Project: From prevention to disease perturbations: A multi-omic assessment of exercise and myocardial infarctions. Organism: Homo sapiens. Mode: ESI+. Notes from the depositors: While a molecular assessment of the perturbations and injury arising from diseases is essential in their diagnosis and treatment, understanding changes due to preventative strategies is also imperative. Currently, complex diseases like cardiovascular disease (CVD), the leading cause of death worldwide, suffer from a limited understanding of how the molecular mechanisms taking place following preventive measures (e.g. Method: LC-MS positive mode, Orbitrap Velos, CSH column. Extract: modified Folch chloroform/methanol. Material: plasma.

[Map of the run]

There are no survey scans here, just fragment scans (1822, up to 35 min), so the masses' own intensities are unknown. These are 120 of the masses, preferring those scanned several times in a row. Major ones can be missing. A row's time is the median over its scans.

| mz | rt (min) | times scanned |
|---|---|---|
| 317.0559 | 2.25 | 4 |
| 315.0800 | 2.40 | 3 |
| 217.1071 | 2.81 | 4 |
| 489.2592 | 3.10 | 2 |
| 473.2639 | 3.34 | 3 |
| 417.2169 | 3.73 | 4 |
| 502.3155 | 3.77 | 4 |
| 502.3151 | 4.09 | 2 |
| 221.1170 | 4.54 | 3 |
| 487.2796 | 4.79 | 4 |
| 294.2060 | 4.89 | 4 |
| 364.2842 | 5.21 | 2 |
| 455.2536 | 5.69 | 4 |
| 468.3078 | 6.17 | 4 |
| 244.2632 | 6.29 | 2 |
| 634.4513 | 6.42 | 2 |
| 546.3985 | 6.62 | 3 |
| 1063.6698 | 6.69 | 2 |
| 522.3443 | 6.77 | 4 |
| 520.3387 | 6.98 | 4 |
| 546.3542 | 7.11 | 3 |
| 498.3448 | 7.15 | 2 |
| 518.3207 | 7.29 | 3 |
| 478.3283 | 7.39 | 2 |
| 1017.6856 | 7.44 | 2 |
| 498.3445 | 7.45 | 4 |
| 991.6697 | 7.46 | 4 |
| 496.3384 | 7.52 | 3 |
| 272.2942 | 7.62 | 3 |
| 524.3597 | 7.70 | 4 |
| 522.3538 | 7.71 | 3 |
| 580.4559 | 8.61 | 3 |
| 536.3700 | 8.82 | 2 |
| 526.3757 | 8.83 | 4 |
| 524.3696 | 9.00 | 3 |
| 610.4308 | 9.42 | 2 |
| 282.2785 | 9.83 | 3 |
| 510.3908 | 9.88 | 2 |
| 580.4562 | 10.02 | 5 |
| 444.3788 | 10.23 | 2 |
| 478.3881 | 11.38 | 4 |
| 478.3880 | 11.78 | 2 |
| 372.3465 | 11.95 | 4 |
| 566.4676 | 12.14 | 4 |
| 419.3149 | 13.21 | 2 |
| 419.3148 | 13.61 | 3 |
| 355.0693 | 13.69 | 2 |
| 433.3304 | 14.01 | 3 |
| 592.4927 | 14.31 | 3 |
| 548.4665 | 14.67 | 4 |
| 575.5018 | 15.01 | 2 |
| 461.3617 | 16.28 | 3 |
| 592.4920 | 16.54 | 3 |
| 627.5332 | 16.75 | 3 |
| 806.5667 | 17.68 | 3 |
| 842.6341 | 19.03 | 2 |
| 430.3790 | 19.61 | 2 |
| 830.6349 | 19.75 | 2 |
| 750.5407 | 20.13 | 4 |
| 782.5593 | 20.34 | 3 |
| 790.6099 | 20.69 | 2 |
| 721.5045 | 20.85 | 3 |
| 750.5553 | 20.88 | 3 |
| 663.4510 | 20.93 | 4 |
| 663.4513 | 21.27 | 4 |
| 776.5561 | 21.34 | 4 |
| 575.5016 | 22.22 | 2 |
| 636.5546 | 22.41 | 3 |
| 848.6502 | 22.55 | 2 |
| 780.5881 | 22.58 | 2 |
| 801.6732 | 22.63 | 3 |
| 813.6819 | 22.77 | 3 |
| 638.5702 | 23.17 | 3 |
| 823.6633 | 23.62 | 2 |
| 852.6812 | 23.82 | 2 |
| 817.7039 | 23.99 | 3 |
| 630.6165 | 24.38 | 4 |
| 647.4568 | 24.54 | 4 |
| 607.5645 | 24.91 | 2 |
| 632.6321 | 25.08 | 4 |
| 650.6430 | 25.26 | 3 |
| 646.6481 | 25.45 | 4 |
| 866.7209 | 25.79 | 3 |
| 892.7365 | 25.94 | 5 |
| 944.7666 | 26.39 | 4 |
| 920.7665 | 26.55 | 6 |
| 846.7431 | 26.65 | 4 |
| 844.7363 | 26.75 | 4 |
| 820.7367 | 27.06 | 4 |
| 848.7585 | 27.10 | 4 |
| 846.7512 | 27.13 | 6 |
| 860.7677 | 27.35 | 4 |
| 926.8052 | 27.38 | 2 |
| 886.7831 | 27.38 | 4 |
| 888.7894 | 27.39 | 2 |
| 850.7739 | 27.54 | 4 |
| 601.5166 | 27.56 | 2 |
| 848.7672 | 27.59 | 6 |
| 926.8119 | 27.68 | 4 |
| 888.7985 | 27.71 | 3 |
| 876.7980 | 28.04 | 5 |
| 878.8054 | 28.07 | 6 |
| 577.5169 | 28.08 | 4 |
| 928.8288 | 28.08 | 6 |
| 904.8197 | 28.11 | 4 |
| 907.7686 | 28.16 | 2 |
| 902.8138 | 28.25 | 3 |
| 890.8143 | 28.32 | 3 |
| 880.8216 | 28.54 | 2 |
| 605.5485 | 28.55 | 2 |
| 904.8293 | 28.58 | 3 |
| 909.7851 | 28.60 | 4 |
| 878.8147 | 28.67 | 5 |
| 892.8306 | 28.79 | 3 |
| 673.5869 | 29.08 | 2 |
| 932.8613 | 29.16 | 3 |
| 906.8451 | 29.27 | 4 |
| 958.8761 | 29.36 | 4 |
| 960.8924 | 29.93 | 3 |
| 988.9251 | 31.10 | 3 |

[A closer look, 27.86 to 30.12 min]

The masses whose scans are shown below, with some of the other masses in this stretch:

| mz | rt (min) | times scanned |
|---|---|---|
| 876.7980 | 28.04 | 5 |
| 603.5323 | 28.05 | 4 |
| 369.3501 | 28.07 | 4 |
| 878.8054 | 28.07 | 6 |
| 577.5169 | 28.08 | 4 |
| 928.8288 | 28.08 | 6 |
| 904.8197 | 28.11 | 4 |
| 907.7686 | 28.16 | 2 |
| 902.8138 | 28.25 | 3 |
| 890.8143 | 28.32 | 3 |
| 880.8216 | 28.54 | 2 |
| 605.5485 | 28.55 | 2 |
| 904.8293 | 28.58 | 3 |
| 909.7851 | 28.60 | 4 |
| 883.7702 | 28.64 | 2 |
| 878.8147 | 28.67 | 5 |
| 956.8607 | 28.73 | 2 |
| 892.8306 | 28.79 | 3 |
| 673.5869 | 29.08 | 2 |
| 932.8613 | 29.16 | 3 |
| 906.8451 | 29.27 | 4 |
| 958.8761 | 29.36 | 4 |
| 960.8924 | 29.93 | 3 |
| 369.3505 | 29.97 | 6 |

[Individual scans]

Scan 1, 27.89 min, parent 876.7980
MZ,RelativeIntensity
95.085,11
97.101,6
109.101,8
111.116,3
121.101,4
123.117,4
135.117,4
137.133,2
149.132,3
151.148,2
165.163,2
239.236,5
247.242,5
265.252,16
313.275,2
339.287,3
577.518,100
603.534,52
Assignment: [M+NH4]+ of TG 52:2, C55H102O6 (rule-based lipid annotation).
Fragment ions: 603.534: C39H71O4+ | 577.518: C37H69O4+ | 265.252: C18H33O+ | 247.242: C18H31+ | 239.236: C16H31O+ | 135.117: C10H15+ | 123.117: C9H15+ | 109.101: C8H13+ | 97.101: C7H13+ | 95.085: C7H11+

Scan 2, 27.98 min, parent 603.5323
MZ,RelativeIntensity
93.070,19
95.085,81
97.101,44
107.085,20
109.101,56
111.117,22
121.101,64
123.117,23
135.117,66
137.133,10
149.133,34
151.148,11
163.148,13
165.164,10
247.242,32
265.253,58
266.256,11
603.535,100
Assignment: The ion is C39H71O4+. Class: Glycerolipids.
Fragment ions: 603.535: precursor | 265.253: C18H33O+ | 247.242: C18H31+ | 165.164: C12H21+ | 163.148: C12H19+ | 151.148: C11H19+ | 149.133: C11H17+ | 137.133: C10H17+ | 135.117: C10H15+ | 123.117: C9H15+ | 121.101: C9H13+ | 111.117: C8H15+ | 109.101: C8H13+ | 107.085: C8H11+ | 97.101: C7H13+ | 95.085: C7H11+ | 93.070: C7H9+

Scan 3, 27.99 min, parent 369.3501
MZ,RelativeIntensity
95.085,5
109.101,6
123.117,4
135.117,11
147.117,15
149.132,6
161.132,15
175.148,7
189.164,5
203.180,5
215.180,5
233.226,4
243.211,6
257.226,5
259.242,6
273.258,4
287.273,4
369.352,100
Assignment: The ion is C27H45+. Class: Steroids and steroid derivatives.
Fragment ions: 369.352: precursor | 287.273: C21H35+ (C6H10 lost) | 273.258: C20H33+ (C7H12 lost) | 259.242: C19H31+ (C8H14 lost) | 257.226: C19H29+ (C8H16 lost) | 243.211: C18H27+ (C9H18 lost) | 233.226: C17H29+ (C10H16 lost) | 215.180: C16H23+ (C11H22 lost) | 203.180: C15H23+ (C12H22 lost) | 189.164: C14H21+ (C13H24 lost) | 175.148: C13H19+ (C14H26 lost) | 161.132: C12H17+ | 149.132: C11H17+ | 147.117: C11H15+ | 135.117: C10H15+ | 123.117: C9H15+ | 109.101: C8H13+ | 95.085: C7H11+

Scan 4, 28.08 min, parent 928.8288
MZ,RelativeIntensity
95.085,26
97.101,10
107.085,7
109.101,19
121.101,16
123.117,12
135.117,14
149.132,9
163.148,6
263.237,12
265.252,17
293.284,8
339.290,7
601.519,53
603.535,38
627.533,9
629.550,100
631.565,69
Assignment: Level 3: TG 56:4 | C59H106O6 | [M+NH4]+. Only the total of carbons and double bonds is known.
Fragment ions: 631.565: C41H75O4+ | 629.550: C41H73O4+ | 627.533: C41H71O4+ | 603.535: C39H71O4+ | 601.519: C39H69O4+ | 339.290: C21H39O3+ | 293.284: C20H37O+ | 265.252: C18H33O+ | 263.237: C18H31O+ | 163.148: C12H19+ | 149.132: C11H17+ | 135.117: C10H15+ | 123.117: C9H15+ | 121.101: C9H13+ | 109.101: C8H13+ | 107.085: C8H11+ | 97.101: C7H13+ | 95.085: C7H11+

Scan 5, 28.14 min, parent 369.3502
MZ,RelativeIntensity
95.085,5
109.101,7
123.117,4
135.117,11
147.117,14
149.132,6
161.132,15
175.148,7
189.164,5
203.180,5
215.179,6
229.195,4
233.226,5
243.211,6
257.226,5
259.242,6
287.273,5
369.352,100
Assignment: The ion is C27H45+. Class: Steroids and steroid derivatives.
Fragment ions: 369.352: precursor | 287.273: C21H35+ (C6H10 lost) | 259.242: C19H31+ (C8H14 lost) | 257.226: C19H29+ (C8H16 lost) | 243.211: C18H27+ (C9H18 lost) | 233.226: C17H29+ (C10H16 lost) | 229.195: C17H25+ (C10H20 lost) | 215.179: C16H23+ (C11H22 lost) | 203.180: C15H23+ (C12H22 lost) | 189.164: C14H21+ (C13H24 lost) | 175.148: C13H19+ (C14H26 lost) | 161.132: C12H17+ | 149.132: C11H17+ | 147.117: C11H15+ | 135.117: C10H15+ | 123.117: C9H15+ | 109.101: C8H13+ | 95.085: C7H11+

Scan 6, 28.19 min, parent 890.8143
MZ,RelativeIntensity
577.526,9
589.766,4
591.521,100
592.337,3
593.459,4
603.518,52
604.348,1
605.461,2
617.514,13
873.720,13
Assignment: The ion is C56H108NO6+. Class: Glycerolipids.
Fragment ions: 591.521: C37H69NO4+•

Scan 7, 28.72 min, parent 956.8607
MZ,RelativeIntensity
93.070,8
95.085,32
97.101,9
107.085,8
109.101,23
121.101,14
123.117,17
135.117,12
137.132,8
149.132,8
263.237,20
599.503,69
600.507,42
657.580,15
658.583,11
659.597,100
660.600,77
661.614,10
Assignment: Lipid: TG 58:4 (C61H110O6, [M+NH4]+).
Fragment ions: 661.614: C43H81O4+ | 659.597: C43H79O4+ | 657.580: C43H77O4+ | 599.503: C39H67O4+ | 263.237: C18H31O+ | 149.132: C11H17+ | 137.132: C10H17+ | 135.117: C10H15+ | 123.117: C9H15+ | 121.101: C9H13+ | 109.101: C8H13+ | 107.085: C8H11+ | 97.101: C7H13+ | 95.085: C7H11+ | 93.070: C7H9+

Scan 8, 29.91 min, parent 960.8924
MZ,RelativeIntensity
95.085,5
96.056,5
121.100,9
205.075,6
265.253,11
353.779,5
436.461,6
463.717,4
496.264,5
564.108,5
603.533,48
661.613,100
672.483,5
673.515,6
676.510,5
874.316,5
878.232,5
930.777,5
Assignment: triacylglycerol; TG 58:2; C61H114O6; [M+NH4]+.
Fragment ions: 661.613: C43H81O4+ | 603.533: C39H71O4+ | 265.253: C18H33O+ | 121.100: C9H13+ | 95.085: C7H11+

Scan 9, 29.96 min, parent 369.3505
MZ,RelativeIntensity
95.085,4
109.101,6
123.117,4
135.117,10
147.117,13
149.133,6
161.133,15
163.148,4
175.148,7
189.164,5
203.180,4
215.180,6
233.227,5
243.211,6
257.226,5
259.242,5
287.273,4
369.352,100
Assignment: The ion is C27H45+. Class: Steroids and steroid derivatives.
Fragment ions: 369.352: precursor | 287.273: C21H35+ (C6H10 lost) | 259.242: C19H31+ (C8H14 lost) | 257.226: C19H29+ (C8H16 lost) | 243.211: C18H27+ (C9H18 lost) | 233.227: C17H29+ (C10H16 lost) | 215.180: C16H23+ (C11H22 lost) | 203.180: C15H23+ (C12H22 lost) | 189.164: C14H21+ (C13H24 lost) | 175.148: C13H19+ (C14H26 lost) | 163.148: C12H19+ | 161.133: C12H17+ | 149.133: C11H17+ | 147.117: C11H15+ | 135.117: C10H15+ | 123.117: C9H15+ | 109.101: C8H13+ | 95.085: C7H11+

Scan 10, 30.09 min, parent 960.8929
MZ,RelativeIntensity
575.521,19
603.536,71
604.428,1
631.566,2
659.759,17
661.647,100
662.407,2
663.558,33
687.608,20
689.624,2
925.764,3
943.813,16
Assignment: Likely formula C61H114O6 ([M+NH4]+, ion C61H118NO6+). Class: Glycerolipids.
Fragment ions: 661.647: C44H85O3+ | 603.536: C39H71O4+

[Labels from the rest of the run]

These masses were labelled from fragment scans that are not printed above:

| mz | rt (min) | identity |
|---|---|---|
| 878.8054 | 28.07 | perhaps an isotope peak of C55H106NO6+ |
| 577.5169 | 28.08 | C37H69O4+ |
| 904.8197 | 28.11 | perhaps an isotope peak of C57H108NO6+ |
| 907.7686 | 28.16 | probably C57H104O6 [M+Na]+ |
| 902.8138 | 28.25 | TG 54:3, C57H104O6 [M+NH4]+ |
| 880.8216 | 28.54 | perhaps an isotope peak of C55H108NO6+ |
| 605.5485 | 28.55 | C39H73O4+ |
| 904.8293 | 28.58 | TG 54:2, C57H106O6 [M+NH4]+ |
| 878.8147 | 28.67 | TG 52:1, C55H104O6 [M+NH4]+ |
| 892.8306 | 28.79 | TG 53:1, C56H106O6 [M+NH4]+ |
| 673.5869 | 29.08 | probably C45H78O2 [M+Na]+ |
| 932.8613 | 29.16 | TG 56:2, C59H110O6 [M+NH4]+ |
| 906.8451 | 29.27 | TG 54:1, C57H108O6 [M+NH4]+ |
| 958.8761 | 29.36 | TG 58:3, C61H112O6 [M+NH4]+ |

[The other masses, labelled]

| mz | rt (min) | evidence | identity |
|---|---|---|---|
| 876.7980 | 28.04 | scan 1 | TG 52:2, C55H102O6 [M+NH4]+ |
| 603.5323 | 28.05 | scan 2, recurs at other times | C39H71O4+ (perhaps background, or a peak's tail) |
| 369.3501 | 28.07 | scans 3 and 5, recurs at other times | C27H45+ (perhaps background, or a peak's tail) |
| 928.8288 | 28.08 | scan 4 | TG 56:4, C59H106O6 [M+NH4]+ |
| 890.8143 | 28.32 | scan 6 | C56H108NO6+ |
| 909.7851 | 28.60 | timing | probably [M+Na]+ of the molecule that gives 904.8293 (TG 54:2) |
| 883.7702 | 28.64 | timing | probably [M+Na]+ of the molecule that gives 878.8147 (TG 52:1) |
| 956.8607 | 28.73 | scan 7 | TG 58:4, C61H110O6 [M+NH4]+ |
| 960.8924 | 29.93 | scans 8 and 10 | TG 58:2, C61H114O6 [M+NH4]+ |
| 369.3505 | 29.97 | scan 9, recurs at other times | C27H45+ (perhaps background, or a peak's tail) |

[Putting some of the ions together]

- At 28.58 min, 2 masses probably come from one molecule, TG 54:2 (C57H106O6): 904.8293 [M+NH4]+ and 909.7851 [M+Na]+.
- At 28.67 min, 2 masses probably come from one molecule, TG 52:1 (C55H104O6): 878.8147 [M+NH4]+ and 883.7702 [M+Na]+.